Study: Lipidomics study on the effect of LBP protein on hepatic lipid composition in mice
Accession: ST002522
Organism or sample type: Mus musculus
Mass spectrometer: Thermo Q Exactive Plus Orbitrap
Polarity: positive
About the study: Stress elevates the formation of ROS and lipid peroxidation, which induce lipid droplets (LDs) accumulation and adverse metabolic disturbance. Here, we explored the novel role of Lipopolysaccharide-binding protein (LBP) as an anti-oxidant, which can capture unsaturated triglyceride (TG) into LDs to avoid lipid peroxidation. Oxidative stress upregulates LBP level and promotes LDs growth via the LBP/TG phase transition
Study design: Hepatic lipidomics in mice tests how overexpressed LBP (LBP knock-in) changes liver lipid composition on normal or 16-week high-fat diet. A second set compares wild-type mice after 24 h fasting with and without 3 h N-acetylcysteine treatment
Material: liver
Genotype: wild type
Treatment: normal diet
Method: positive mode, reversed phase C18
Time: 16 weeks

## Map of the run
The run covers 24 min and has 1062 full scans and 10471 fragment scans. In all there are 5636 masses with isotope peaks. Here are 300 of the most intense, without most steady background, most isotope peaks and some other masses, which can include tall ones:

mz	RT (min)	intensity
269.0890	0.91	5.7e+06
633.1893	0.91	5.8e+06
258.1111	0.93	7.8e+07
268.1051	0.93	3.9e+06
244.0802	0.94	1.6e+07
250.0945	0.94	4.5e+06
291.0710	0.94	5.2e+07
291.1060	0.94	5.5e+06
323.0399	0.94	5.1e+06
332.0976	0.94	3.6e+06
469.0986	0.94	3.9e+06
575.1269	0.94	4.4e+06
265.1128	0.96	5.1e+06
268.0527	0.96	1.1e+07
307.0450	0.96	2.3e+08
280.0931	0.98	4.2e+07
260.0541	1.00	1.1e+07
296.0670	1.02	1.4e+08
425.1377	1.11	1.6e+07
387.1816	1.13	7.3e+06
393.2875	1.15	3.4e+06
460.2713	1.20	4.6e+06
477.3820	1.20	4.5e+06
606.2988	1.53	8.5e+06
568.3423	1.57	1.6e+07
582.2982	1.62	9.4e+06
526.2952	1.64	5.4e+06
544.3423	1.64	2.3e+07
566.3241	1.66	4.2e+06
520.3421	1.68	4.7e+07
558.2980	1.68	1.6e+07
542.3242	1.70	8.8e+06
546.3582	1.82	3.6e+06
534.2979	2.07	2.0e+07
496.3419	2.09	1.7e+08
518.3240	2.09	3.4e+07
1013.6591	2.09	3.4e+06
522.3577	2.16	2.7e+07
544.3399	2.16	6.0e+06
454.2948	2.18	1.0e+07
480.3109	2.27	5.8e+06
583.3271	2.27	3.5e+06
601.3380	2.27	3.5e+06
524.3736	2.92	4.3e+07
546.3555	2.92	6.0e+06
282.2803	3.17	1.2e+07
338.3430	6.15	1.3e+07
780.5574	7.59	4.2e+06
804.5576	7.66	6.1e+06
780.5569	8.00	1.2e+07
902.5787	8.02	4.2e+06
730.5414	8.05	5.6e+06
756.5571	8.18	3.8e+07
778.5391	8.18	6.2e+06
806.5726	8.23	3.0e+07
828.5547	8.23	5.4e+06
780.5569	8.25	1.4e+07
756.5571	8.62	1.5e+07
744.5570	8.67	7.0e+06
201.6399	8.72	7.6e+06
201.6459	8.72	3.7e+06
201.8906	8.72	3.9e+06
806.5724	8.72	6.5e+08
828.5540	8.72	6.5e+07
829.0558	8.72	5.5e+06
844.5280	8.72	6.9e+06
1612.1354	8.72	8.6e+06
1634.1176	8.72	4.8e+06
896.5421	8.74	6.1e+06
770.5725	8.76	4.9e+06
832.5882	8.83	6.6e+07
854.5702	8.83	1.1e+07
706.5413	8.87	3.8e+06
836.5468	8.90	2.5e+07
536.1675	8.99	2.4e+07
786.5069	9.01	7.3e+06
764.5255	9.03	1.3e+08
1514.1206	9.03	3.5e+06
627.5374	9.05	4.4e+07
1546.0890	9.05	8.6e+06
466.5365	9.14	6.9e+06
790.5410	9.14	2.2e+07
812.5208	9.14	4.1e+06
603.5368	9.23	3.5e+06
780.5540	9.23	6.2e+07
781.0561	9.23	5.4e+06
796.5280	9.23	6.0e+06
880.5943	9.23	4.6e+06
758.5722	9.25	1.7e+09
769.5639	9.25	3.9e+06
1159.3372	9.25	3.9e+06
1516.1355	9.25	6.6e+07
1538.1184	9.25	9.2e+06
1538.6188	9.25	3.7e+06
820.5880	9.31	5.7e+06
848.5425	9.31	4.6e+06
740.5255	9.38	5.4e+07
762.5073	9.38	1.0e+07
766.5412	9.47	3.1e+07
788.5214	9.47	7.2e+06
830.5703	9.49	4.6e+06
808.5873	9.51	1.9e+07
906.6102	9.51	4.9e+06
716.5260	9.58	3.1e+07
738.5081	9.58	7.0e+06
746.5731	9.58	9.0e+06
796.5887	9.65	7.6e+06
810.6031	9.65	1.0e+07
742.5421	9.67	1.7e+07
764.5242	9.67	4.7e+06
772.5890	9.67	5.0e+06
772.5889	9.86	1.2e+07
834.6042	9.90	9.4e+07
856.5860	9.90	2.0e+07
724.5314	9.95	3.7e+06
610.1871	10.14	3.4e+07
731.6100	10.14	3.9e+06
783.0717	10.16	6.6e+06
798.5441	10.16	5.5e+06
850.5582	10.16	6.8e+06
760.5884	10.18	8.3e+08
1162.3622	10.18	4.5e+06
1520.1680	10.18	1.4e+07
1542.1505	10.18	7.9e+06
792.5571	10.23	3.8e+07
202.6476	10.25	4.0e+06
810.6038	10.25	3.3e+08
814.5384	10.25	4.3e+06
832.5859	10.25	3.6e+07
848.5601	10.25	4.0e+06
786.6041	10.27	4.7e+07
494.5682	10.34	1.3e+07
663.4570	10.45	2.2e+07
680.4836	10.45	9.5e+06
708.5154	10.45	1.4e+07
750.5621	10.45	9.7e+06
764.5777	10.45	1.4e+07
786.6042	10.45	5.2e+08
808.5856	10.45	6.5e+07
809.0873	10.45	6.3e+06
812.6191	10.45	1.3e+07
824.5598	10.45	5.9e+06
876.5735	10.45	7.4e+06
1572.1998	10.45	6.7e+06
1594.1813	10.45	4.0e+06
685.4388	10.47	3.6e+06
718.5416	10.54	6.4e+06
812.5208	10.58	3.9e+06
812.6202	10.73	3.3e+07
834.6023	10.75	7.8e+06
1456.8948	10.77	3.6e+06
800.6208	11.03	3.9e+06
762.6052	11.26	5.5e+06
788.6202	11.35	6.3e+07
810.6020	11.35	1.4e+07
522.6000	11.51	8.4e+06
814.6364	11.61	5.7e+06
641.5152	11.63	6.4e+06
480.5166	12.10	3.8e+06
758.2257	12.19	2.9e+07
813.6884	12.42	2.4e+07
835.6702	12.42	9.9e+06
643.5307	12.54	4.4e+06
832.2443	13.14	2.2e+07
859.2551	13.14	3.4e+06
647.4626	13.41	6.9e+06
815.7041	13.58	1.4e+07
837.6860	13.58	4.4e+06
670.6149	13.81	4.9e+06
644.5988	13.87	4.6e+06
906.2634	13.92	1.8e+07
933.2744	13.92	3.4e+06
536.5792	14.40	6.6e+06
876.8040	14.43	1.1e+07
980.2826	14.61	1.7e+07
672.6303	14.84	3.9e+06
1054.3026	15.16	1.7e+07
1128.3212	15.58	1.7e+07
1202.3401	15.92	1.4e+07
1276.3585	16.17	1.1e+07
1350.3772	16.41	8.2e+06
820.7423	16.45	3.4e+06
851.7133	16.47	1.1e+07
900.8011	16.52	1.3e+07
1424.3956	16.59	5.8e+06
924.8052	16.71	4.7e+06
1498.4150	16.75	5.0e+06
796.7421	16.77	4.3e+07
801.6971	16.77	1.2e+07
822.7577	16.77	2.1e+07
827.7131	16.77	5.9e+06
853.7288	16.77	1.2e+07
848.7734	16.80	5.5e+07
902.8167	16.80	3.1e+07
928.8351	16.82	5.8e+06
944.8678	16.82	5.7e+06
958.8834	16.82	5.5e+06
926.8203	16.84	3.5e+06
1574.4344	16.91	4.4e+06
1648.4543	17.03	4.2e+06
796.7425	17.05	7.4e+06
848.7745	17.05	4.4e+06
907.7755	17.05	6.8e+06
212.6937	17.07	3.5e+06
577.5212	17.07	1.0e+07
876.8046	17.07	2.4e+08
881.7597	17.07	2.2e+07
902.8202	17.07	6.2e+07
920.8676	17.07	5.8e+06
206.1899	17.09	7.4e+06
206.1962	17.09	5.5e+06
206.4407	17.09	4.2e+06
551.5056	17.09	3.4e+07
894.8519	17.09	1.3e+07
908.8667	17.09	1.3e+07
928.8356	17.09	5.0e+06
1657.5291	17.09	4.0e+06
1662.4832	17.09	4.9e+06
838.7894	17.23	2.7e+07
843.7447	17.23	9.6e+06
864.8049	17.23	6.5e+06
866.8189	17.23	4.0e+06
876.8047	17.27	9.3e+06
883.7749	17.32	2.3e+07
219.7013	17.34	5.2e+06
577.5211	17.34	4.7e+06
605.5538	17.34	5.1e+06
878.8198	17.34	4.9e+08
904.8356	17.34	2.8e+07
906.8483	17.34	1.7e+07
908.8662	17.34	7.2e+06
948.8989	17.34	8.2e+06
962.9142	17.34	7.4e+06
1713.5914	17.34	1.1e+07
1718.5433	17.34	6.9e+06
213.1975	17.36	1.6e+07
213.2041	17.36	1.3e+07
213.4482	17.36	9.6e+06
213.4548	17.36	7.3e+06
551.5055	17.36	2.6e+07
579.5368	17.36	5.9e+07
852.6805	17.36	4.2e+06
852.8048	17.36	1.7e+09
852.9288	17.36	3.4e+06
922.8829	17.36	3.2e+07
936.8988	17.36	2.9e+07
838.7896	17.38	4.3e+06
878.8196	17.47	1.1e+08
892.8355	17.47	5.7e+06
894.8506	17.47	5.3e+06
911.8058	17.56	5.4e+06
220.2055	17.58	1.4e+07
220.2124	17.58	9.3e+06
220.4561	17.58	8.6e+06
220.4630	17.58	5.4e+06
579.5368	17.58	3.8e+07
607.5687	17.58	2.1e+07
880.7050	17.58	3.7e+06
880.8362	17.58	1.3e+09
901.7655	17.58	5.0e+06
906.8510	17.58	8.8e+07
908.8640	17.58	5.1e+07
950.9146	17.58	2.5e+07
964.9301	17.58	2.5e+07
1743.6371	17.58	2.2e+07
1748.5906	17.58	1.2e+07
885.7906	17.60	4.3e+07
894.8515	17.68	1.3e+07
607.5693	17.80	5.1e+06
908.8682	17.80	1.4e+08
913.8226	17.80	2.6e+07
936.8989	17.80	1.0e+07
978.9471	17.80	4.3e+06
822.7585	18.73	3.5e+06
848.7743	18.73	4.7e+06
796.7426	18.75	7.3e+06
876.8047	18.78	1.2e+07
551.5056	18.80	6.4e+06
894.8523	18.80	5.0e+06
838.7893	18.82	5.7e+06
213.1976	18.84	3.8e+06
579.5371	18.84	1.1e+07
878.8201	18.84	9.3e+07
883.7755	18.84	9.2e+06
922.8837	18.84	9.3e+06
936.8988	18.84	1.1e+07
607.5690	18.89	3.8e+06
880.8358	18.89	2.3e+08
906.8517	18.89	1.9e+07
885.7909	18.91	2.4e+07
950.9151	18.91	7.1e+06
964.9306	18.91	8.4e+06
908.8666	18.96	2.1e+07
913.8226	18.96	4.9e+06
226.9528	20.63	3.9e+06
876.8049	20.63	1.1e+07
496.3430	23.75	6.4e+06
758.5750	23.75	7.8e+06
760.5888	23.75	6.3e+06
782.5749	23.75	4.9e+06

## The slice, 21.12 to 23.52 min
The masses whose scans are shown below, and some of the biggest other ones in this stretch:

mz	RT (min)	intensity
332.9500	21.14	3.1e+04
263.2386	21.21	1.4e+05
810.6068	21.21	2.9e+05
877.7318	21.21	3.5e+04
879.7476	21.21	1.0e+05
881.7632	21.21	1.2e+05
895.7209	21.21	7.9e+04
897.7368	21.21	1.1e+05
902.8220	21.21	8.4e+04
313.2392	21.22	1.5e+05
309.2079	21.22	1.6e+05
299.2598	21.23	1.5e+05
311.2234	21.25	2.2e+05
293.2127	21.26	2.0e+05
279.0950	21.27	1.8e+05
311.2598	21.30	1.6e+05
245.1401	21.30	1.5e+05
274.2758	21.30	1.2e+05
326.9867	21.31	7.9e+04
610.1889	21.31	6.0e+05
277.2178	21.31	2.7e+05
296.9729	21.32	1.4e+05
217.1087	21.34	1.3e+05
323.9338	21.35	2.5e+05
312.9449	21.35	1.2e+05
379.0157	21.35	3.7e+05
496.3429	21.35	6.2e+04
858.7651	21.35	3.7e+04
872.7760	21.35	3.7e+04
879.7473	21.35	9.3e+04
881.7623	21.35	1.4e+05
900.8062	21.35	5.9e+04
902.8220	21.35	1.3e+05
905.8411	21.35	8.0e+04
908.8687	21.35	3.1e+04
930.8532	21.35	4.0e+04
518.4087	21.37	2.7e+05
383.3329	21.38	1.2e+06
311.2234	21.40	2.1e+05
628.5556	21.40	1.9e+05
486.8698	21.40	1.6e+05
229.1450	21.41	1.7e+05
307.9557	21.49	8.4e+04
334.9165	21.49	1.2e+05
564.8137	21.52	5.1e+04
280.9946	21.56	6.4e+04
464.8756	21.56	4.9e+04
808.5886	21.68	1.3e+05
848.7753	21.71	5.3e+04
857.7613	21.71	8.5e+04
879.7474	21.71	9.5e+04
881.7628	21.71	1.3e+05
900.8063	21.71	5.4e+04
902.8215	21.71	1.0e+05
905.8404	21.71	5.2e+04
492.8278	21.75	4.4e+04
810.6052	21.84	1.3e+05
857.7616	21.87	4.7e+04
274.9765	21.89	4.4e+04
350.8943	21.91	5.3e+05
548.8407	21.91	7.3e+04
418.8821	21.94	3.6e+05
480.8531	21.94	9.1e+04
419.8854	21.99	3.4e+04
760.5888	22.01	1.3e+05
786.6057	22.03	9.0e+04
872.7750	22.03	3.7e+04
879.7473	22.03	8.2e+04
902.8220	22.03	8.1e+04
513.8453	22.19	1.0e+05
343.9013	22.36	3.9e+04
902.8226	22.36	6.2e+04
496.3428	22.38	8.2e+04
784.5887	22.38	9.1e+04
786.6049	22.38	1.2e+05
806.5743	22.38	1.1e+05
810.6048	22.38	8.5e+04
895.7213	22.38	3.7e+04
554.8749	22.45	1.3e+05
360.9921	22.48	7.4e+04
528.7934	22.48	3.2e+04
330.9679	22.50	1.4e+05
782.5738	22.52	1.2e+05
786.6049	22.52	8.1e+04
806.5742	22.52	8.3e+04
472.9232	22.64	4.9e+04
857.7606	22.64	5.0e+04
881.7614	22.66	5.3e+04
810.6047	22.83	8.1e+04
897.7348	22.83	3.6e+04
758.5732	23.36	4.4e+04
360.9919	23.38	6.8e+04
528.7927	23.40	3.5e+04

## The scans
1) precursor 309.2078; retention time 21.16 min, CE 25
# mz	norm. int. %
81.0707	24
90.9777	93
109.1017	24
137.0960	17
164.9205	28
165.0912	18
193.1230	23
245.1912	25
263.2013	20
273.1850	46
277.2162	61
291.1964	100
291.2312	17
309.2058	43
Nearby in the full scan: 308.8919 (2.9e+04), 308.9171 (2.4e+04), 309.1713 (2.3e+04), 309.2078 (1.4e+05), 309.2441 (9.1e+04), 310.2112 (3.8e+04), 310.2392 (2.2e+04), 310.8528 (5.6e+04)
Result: The ion is C18H29O4+. Another ion of the same compound would help confirm this. The spectrum may be mixed.

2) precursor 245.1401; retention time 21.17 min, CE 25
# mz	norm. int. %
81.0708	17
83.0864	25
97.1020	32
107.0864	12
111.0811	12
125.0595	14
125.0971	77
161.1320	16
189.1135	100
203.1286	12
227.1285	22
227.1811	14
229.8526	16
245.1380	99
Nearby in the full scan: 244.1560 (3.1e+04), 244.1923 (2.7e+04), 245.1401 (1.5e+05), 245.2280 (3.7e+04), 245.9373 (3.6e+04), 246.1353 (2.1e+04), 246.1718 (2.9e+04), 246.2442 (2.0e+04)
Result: Precursor loses C6H10O5 to 83.0864. Ranked ion formulas (unconfirmed): C12H21O5+ 0.85. If right, neutral C12H20O5, [M+H]+. Assuming C12H21O5+: fragments: 203.1286 C10H19O4+, 189.1135 C9H17O4+, 125.0971 C8H13O+, 111.0811 C7H11O+, 107.0864 C8H11+, 97.1020 C7H13+, 83.0864 C6H11+, 81.0708 C6H9+. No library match. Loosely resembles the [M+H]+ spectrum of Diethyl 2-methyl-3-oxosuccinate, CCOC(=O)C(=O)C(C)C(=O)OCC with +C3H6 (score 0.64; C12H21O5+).

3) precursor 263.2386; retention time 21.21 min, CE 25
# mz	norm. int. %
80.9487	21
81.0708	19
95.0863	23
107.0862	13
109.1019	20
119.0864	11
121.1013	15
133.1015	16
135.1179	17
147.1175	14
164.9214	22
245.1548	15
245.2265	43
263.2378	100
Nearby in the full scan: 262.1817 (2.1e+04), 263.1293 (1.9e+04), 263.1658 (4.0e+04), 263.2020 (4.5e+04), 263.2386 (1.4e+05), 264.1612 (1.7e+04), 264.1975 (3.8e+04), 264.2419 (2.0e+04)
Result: The ion is C18H31O+. Estimated probability 1.00. The spectrum may be mixed.
Peaks: 81.0708 = C6H9+ | 95.0863 = C7H11+ | 107.0862 = C8H11+ | 109.1019 = C8H13+ | 119.0864 = C9H11+ | 121.1013 = C9H13+ | 133.1015 = C10H13+ | 135.1179 = C10H15+ | 147.1175 = C11H15+ | 263.2378 = precursor

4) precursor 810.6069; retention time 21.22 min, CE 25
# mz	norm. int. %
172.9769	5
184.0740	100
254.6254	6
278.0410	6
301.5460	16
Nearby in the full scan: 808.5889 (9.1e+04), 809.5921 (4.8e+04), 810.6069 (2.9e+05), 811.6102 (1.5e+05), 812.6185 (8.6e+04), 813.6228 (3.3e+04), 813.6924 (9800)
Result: [M+H]+ of PC 38:4, C46H84NO8P. A better scan would help confirm this. Estimated probability 0.90.
Peaks: 184.0740 = C5H15NO4P+

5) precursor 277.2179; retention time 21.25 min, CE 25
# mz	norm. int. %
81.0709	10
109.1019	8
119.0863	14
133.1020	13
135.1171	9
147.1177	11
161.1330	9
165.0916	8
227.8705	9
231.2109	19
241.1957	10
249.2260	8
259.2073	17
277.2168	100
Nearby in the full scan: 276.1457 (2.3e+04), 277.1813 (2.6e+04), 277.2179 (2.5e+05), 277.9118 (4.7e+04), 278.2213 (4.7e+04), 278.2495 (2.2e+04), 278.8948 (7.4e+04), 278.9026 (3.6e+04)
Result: Precursor loses H2O to 259.2073. Fragments with one fitting formula: 147.1177 C11H15+, 133.1020 C10H13+, 119.0863 C9H11+, 109.1019 C8H13+, 81.0709 C6H9+. No confident formula. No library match.

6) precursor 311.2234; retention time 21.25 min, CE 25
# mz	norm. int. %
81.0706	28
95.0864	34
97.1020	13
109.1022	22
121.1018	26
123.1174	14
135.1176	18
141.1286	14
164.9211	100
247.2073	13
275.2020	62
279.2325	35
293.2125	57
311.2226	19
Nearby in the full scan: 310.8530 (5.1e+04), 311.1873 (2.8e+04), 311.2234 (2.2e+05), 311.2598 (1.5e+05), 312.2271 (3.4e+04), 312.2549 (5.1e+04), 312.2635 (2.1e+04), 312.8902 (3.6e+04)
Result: The ion is C18H31O4+. Estimated probability 0.97. The spectrum may be mixed.
Peaks: 81.0706 = C6H9+ | 95.0864 = C7H11+ | 97.1020 = C7H13+ | 109.1022 = C8H13+ | 121.1018 = C9H13+ | 123.1174 = C9H15+ | 135.1176 = C10H15+ | 141.1286 = C9H17O+ | 247.2073 = C17H27O+ | 275.2020 = C18H27O2+ | 311.2226 = precursor

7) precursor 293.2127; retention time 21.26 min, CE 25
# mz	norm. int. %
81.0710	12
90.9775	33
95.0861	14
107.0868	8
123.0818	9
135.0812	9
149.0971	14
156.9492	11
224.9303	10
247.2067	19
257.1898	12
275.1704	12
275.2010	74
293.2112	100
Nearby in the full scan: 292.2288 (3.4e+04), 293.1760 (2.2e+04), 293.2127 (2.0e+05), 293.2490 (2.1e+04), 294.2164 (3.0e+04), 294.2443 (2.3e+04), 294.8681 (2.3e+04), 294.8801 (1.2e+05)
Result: Fragments with one fitting formula: 149.0971 C10H13O+, 135.0812 C9H11O+, 123.0818 C8H11O+, 107.0868 C8H11+, 95.0861 C7H11+, 81.0710 C6H9+. No confident formula. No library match.

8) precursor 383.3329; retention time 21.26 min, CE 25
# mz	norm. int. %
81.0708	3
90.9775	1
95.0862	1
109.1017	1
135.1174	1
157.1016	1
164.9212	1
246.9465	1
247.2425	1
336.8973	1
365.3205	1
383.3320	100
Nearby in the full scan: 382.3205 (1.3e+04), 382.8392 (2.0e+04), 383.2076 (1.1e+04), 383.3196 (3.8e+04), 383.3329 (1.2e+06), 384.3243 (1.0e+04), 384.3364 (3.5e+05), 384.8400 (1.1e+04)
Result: The ion is C27H43O+. A better scan would help confirm this. Estimated probability 0.97.
Ranked candidates: 27% 7-Oxocholesterol, CC(C)CCCC(C)C1CCC2C3C(=O)C=C4CC(O)CCC4(C)C3CCC12C as [M+H-H2O]+ | 6% CC(C)CCCC(C)C1CCC2C3C(C=O)=C4C=CCCC4(C)C3CCC12C as [M+H]+ | 4% CC(C)CCCC(C)C1CCC2C3C=CC4(OO)CC(O)CCC4(C)C3CCC12C as [M+H-2H2O]+ | 3% CC(C)CCCC(C)C1CCC2C3=CC=C4CC(=O)CCC4(C)C3CCC21C as [M+H]+ | 60% other
Peaks: 81.0708 = C6H9+ | 95.0862 = C7H11+ | 109.1017 = C8H13+ | 135.1174 = C10H15+ | 157.1016 = C12H13+ | 383.3320 = precursor

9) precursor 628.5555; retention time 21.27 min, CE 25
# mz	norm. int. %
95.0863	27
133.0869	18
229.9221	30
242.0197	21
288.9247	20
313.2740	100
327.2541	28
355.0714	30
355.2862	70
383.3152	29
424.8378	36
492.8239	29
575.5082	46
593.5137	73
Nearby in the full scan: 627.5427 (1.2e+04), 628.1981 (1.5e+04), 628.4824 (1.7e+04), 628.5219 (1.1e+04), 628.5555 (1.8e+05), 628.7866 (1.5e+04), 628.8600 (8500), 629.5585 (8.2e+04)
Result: Tentative composition C37H74NO6+. A better scan would help confirm this.

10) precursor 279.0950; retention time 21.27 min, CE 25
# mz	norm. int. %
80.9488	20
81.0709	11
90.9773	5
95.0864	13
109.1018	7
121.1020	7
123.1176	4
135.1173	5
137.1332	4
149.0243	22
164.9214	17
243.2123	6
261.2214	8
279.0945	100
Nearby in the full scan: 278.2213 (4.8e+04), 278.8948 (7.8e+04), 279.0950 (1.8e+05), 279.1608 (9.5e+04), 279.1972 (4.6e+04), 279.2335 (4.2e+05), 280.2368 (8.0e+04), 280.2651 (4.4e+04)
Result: Tentative composition C18H16OP+. A better scan would help confirm this. The spectrum may be mixed.

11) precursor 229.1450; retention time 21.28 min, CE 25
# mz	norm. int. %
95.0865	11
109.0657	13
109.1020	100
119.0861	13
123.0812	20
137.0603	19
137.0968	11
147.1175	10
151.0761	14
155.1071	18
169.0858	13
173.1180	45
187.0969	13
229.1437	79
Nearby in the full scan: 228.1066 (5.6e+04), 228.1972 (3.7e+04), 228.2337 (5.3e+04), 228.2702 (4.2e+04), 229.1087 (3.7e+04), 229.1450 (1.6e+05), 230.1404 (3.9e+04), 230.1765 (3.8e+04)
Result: Fragments with one fitting formula: 123.0812 C8H11O+, 109.1020 C8H13+, 109.0657 C7H9O+, 95.0865 C7H11+. No confident formula. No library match.

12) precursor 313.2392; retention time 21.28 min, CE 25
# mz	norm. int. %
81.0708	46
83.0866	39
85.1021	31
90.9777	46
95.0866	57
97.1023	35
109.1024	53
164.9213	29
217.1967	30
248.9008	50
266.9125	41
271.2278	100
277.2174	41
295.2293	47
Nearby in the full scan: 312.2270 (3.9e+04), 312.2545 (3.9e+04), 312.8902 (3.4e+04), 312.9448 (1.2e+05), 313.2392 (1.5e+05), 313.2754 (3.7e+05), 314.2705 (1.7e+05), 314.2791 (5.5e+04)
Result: The ion is C18H33O4+. A better scan would help confirm this. Estimated probability 0.96. The spectrum may be mixed.
Peaks: 81.0708 = C6H9+ | 83.0866 = C6H11+ | 85.1021 = C6H13+ | 95.0866 = C7H11+ | 97.1023 = C7H13+ | 109.1024 = C8H13+ | 217.1967 = C16H25+ | 295.2293 = C18H31O3+

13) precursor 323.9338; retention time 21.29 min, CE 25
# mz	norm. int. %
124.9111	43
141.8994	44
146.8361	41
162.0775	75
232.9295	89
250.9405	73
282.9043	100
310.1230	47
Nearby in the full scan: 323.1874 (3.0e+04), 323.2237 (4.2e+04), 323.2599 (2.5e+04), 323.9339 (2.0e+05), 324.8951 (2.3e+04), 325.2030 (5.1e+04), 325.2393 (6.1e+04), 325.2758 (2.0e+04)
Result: Reads as inorganic or metal-containing ion. Estimated probability 0.80.

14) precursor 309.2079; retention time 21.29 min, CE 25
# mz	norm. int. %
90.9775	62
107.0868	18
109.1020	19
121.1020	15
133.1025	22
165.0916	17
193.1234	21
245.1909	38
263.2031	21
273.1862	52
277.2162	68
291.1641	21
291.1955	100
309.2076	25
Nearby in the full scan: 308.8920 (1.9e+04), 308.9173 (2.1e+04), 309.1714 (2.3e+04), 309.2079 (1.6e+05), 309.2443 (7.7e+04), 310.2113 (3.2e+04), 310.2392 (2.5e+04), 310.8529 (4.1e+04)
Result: The ion is C18H29O4+. The spectrum may be mixed.

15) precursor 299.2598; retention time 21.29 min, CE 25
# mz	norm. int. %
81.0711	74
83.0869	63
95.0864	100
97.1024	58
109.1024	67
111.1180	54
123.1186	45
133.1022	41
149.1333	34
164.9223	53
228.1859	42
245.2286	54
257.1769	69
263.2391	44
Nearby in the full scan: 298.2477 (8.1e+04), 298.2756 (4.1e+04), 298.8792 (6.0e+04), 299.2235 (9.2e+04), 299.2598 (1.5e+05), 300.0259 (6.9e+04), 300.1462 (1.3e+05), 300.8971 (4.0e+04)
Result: C18H35O3+; most likely C18H34O3 as [M+H]+. No structure assigned. Estimated probability 0.84. Class: Fatty Acyls. The spectrum may be mixed.
Peaks: 81.0711 = C6H9+ | 83.0869 = C6H11+ | 95.0864 = C7H11+ | 97.1024 = C7H13+ | 109.1024 = C8H13+ | 111.1180 = C8H15+ | 123.1186 = C9H15+ | 133.1022 = C10H13+ | 149.1333 = C11H17+ | 245.2286 = C18H29+ | 263.2391 = C18H31O+

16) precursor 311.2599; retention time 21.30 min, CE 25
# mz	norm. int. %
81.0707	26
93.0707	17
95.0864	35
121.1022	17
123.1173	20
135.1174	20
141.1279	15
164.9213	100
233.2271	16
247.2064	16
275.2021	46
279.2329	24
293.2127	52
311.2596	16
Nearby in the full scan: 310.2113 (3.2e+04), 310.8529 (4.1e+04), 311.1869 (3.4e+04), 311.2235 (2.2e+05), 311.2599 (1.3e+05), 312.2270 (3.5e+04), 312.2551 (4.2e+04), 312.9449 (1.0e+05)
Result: Tentative composition C19H35O3+. The call may need more than this one scan. The spectrum may be mixed.

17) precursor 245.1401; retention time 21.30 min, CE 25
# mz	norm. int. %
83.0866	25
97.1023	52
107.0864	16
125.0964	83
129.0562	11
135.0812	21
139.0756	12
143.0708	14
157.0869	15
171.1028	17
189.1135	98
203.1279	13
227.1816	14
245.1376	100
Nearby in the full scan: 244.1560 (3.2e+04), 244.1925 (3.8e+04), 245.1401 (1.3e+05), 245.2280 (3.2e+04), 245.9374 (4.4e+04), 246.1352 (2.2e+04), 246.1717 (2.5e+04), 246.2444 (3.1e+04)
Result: Precursor loses C6H10O5 to 83.0866. Fragments with one fitting formula: 171.1028 C9H15O3+, 157.0869 C8H13O3+, 129.0562 C6H9O3+, 107.0864 C8H11+, 97.1023 C7H13+, 83.0866 C6H11+. No confident formula. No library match.

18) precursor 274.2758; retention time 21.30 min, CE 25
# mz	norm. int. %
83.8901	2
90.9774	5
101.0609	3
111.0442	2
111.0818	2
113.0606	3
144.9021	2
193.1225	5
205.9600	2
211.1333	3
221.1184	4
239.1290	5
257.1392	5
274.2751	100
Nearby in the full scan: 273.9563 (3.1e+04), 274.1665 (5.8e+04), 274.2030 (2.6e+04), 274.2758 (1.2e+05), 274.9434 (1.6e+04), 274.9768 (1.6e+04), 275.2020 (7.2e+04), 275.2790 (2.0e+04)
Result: Tentative composition C16H36NO2+. The spectrum may be mixed.

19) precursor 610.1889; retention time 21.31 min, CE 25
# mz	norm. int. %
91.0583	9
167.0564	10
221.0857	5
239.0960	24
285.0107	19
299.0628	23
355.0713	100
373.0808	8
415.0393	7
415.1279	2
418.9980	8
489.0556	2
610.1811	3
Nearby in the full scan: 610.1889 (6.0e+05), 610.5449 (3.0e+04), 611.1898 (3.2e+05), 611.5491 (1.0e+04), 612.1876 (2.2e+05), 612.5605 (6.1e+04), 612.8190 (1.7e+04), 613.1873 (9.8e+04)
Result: Reads as siloxane background ion. Estimated probability 0.95.

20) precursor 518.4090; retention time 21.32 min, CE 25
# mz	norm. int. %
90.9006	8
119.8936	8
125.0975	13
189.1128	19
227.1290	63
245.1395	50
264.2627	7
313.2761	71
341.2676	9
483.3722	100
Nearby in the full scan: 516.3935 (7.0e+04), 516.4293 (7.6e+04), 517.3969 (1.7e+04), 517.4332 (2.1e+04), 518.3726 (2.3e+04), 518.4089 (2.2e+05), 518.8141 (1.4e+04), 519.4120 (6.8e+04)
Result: Tentative composition C28H56NO7+.
Peaks: 125.0975 = C8H13O+ | 189.1128 = C9H17O4+ | 227.1290 = C12H19O4+ | 245.1395 = C12H21O5+ | 313.2761 = C19H37O3+ | 483.3722 = C28H51O6+

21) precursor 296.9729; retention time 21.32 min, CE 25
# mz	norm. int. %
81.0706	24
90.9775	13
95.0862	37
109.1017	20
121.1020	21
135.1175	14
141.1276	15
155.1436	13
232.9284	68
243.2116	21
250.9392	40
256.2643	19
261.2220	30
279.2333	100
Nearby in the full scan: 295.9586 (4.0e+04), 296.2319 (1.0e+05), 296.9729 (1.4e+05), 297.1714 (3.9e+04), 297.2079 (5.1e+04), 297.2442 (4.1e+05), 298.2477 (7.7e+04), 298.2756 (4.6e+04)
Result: Fragments with one fitting formula: 95.0862 C7H11+, 81.0706 C6H9+. No confident formula. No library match. The spectrum may be mixed.

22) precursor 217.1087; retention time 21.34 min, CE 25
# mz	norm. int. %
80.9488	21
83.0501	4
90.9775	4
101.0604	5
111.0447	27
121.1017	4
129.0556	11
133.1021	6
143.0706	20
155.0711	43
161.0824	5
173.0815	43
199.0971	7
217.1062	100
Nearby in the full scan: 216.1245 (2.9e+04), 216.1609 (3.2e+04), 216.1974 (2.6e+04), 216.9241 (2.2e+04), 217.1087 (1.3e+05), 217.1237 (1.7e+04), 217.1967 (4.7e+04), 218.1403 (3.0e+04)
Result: Fragments with one fitting formula: 161.0824 C7H13O4+, 129.0556 C6H9O3+, 121.1017 C9H13+, 111.0447 C6H7O2+, 101.0604 C5H9O2+, 83.0501 C5H7O+. No confident formula. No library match.

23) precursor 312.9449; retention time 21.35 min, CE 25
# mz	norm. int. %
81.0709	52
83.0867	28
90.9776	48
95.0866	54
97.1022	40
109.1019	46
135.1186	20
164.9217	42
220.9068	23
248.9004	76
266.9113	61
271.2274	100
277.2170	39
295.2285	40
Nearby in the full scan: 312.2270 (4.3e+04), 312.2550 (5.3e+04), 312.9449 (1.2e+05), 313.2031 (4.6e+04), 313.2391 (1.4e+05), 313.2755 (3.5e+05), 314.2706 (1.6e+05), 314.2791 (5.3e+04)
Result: Fragments with one fitting formula: 109.1019 C8H13+, 97.1022 C7H13+, 95.0866 C7H11+, 83.0867 C6H11+, 81.0709 C6H9+. No confident formula. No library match. The spectrum may be mixed.

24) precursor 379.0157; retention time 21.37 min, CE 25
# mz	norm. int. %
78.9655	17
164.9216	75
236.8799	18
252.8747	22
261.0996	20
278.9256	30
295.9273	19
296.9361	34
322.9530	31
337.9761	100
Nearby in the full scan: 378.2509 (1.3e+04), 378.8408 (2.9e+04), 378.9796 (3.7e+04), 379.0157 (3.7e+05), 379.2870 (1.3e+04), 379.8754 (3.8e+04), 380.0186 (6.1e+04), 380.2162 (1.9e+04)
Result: Reads as inorganic or metal-containing ion. Estimated probability 0.65.

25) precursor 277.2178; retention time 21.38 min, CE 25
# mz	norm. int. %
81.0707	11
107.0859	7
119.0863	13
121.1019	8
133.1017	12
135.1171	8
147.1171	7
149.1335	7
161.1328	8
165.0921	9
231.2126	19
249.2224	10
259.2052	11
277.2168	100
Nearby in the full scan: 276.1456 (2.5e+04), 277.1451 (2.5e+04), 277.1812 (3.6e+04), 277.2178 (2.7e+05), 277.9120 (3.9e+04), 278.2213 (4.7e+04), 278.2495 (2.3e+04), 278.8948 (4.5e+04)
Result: Precursor loses CH2O2 to 231.2126. Fragments with one fitting formula: 149.1335 C11H17+, 121.1019 C9H13+, 119.0863 C9H11+, 107.0859 C8H11+, 81.0707 C6H9+. No confident formula. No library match.

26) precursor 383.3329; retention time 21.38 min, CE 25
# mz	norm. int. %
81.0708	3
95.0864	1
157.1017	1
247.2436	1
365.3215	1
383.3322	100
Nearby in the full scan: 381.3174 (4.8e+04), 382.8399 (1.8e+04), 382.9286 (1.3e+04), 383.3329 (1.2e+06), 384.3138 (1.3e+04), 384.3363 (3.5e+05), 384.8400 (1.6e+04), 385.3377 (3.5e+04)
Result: [M+H]+ of C27H42O; a weak lead is 3,5-cholestadien-7-one, CC(C)CCCC(C)C1CCC2C3C(=O)C=C4C=CCCC4(C)C3CCC12C or something close to it. Estimated probability 0.52.
Peaks: 81.0708 = C6H9+ | 95.0864 = C7H11+ | 157.1017 = C12H13+ | 247.2436 = C18H31+ | 383.3322 = precursor

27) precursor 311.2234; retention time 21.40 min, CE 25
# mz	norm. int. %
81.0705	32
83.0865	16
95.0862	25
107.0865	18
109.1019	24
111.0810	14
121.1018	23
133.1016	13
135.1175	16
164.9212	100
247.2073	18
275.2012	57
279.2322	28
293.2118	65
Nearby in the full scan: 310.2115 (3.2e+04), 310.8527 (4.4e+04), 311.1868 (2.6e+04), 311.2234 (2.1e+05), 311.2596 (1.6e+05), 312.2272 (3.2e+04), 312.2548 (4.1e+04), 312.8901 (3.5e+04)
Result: The ion is C18H31O4+. The spectrum may be mixed.

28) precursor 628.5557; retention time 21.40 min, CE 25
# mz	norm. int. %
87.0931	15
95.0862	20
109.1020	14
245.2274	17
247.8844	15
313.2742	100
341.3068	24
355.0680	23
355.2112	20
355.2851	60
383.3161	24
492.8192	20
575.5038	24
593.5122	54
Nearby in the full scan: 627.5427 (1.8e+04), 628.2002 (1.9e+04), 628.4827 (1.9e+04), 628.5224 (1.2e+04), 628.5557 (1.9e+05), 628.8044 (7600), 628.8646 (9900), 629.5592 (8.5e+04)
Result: The ion is C37H74NO6+. A better scan would help confirm this.

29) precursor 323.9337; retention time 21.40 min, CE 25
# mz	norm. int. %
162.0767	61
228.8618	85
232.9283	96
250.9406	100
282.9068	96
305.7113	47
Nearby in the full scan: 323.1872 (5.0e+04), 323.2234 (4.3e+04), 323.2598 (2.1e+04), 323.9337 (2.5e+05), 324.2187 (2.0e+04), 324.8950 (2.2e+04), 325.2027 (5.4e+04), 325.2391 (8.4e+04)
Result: Reads as inorganic or metal-containing ion. Estimated probability 0.80.

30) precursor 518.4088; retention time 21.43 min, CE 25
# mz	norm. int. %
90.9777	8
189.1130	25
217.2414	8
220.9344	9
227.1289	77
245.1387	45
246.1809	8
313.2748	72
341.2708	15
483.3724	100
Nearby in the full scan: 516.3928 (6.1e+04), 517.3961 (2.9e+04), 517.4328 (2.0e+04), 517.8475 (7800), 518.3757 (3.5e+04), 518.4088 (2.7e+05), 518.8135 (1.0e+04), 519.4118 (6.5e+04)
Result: Tentative composition C28H56NO7+.
Peaks: 189.1130 = C9H17O4+ | 227.1289 = C12H19O4+ | 341.2708 = C20H37O4+ | 483.3724 = C28H51O6+

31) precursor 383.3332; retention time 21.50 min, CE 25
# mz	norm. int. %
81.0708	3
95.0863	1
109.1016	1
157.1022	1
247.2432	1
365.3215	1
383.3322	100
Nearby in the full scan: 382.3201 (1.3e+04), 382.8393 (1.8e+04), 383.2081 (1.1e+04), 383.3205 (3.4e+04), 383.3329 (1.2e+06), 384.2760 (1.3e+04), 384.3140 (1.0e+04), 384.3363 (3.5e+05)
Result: [M+H]+ of C27H42O; best candidate, uncertain: 3,5-cholestadien-7-one, CC(C)CCCC(C)C1CCC2C3C(=O)C=C4C=CCCC4(C)C3CCC12C. Estimated probability 0.51.
Ranked candidates: 51% 3,5-cholestadien-7-one, CC(C)CCCC(C)C1CCC2C3C(=O)C=C4C=CCCC4(C)C3CCC12C as [M+H]+ | 13% CC(C)CCCC(C)C1CCC2C3=CC=C4CC(=O)CCC4(C)C3CCC21C as [M+H]+ | 4% 7-Oxocholesterol, CC(C)CCCC(C)C1CCC2C3C(=O)C=C4CC(O)CCC4(C)C3CCC12C as [M+H-H2O]+ | 4% CC(C)CCCC(C)C1CCC2C3C(C=O)=C4C=CCCC4(C)C3CCC12C as [M+H]+ | 28% other
Peaks: 81.0708 = C6H9+ | 95.0863 = C7H11+ | 109.1016 = C8H13+ | 157.1022 = C12H13+ | 247.2432 = C18H31+ | 383.3322 = precursor

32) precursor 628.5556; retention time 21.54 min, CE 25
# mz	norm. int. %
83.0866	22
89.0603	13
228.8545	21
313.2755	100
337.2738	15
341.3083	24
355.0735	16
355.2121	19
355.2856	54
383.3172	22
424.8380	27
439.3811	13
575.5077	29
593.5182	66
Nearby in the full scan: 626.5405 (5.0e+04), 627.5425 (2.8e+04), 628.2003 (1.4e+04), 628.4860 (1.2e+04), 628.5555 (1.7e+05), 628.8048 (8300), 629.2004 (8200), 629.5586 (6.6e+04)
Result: [M+NH4]+ of TG 34:0, C37H70O6 (rule-based lipid annotation).
Peaks: 83.0866 = C6H11+ | 313.2755 = C19H37O3+ | 341.3083 = C21H41O3+ | 439.3811 = C27H51O4+ | 575.5077 = C37H67O4+ | 593.5182 = C37H69O5+

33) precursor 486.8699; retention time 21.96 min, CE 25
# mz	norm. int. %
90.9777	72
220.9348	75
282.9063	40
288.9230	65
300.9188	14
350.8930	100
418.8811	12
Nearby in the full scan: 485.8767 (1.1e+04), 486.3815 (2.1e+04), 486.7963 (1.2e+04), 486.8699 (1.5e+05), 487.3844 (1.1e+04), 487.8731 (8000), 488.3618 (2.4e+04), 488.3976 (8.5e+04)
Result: Reads as inorganic or metal-containing ion. Estimated probability 0.80.

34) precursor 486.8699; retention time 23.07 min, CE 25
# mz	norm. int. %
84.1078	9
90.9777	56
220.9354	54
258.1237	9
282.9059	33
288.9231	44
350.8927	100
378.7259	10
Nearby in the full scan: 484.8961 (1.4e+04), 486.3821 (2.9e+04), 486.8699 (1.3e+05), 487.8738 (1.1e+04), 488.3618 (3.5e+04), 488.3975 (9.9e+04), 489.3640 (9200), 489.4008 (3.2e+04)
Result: Reads as inorganic or metal-containing ion. Estimated probability 0.80.

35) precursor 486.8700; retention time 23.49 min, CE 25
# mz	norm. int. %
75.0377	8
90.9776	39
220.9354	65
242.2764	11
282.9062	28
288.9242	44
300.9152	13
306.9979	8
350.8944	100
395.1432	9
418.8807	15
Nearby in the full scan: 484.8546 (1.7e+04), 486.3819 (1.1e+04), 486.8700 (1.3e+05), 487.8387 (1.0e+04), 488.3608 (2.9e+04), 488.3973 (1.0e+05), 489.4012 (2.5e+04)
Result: Reads as inorganic or metal-containing ion. Estimated probability 0.80.

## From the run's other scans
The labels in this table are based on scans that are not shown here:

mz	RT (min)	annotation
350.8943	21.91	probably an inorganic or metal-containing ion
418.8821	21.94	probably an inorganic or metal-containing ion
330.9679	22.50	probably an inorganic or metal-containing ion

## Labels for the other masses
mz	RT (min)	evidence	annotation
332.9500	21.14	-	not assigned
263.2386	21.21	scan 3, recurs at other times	C18H31O+ (the spectrum may be mixed) (perhaps background, or a peak's tail)
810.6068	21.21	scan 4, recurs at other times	likely PC 38:4, C46H84NO8P [M+H]+ (perhaps background, or a peak's tail)
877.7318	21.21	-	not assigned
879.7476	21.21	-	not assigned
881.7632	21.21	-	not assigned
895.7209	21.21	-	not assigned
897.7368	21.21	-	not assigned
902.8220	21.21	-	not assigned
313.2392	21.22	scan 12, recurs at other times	probably C18H33O4+ (the spectrum may be mixed) (perhaps background, or a peak's tail)
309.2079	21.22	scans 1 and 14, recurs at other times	probably C18H29O4+ (the spectrum may be mixed) (perhaps background, or a peak's tail)
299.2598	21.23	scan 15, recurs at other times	probably C18H34O3 [M+H]+ (the spectrum may be mixed) (perhaps background, or a peak's tail)
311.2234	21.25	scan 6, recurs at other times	C18H31O4+ (the spectrum may be mixed) (perhaps background, or a peak's tail)
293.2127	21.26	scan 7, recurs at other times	not assigned (perhaps background, or a peak's tail)
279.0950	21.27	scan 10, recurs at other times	tentatively C18H16OP+ (the spectrum may be mixed) (perhaps background, or a peak's tail)
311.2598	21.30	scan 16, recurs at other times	tentatively C19H35O3+ (the spectrum may be mixed) (perhaps background, or a peak's tail)
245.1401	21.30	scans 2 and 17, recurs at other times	not assigned (perhaps background, or a peak's tail)
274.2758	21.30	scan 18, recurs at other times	tentatively C16H36NO2+ (the spectrum may be mixed) (perhaps background, or a peak's tail)
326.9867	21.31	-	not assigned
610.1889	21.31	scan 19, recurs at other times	probably a siloxane background ion (perhaps background, or a peak's tail)
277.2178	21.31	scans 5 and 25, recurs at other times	not assigned (perhaps background, or a peak's tail)
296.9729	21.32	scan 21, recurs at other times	not assigned (perhaps background, or a peak's tail)
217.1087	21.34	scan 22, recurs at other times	not assigned (perhaps background, or a peak's tail)
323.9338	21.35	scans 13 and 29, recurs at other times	probably an inorganic or metal-containing ion (perhaps background, or a peak's tail)
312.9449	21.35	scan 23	not assigned
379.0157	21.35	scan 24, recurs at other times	probably an inorganic or metal-containing ion (perhaps background, or a peak's tail)
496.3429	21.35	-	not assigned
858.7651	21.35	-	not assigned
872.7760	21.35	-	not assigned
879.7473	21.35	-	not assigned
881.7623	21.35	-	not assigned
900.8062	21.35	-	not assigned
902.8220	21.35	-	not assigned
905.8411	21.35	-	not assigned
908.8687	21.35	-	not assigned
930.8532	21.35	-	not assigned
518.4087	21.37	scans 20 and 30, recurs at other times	tentatively C28H56NO7+ (perhaps background, or a peak's tail)
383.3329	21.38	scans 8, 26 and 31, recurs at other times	tentatively 3,5-cholestadien-7-one or an isomer, C27H42O [M+H]+ (perhaps background, or a peak's tail)
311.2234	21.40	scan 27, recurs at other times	probably C18H31O4+ (the spectrum may be mixed) (perhaps background, or a peak's tail)
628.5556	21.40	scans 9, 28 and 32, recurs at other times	TG 34:0, C37H70O6 [M+NH4]+ (perhaps background, or a peak's tail)
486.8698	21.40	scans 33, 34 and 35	probably an inorganic or metal-containing ion
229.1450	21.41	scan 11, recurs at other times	not assigned (perhaps background, or a peak's tail)
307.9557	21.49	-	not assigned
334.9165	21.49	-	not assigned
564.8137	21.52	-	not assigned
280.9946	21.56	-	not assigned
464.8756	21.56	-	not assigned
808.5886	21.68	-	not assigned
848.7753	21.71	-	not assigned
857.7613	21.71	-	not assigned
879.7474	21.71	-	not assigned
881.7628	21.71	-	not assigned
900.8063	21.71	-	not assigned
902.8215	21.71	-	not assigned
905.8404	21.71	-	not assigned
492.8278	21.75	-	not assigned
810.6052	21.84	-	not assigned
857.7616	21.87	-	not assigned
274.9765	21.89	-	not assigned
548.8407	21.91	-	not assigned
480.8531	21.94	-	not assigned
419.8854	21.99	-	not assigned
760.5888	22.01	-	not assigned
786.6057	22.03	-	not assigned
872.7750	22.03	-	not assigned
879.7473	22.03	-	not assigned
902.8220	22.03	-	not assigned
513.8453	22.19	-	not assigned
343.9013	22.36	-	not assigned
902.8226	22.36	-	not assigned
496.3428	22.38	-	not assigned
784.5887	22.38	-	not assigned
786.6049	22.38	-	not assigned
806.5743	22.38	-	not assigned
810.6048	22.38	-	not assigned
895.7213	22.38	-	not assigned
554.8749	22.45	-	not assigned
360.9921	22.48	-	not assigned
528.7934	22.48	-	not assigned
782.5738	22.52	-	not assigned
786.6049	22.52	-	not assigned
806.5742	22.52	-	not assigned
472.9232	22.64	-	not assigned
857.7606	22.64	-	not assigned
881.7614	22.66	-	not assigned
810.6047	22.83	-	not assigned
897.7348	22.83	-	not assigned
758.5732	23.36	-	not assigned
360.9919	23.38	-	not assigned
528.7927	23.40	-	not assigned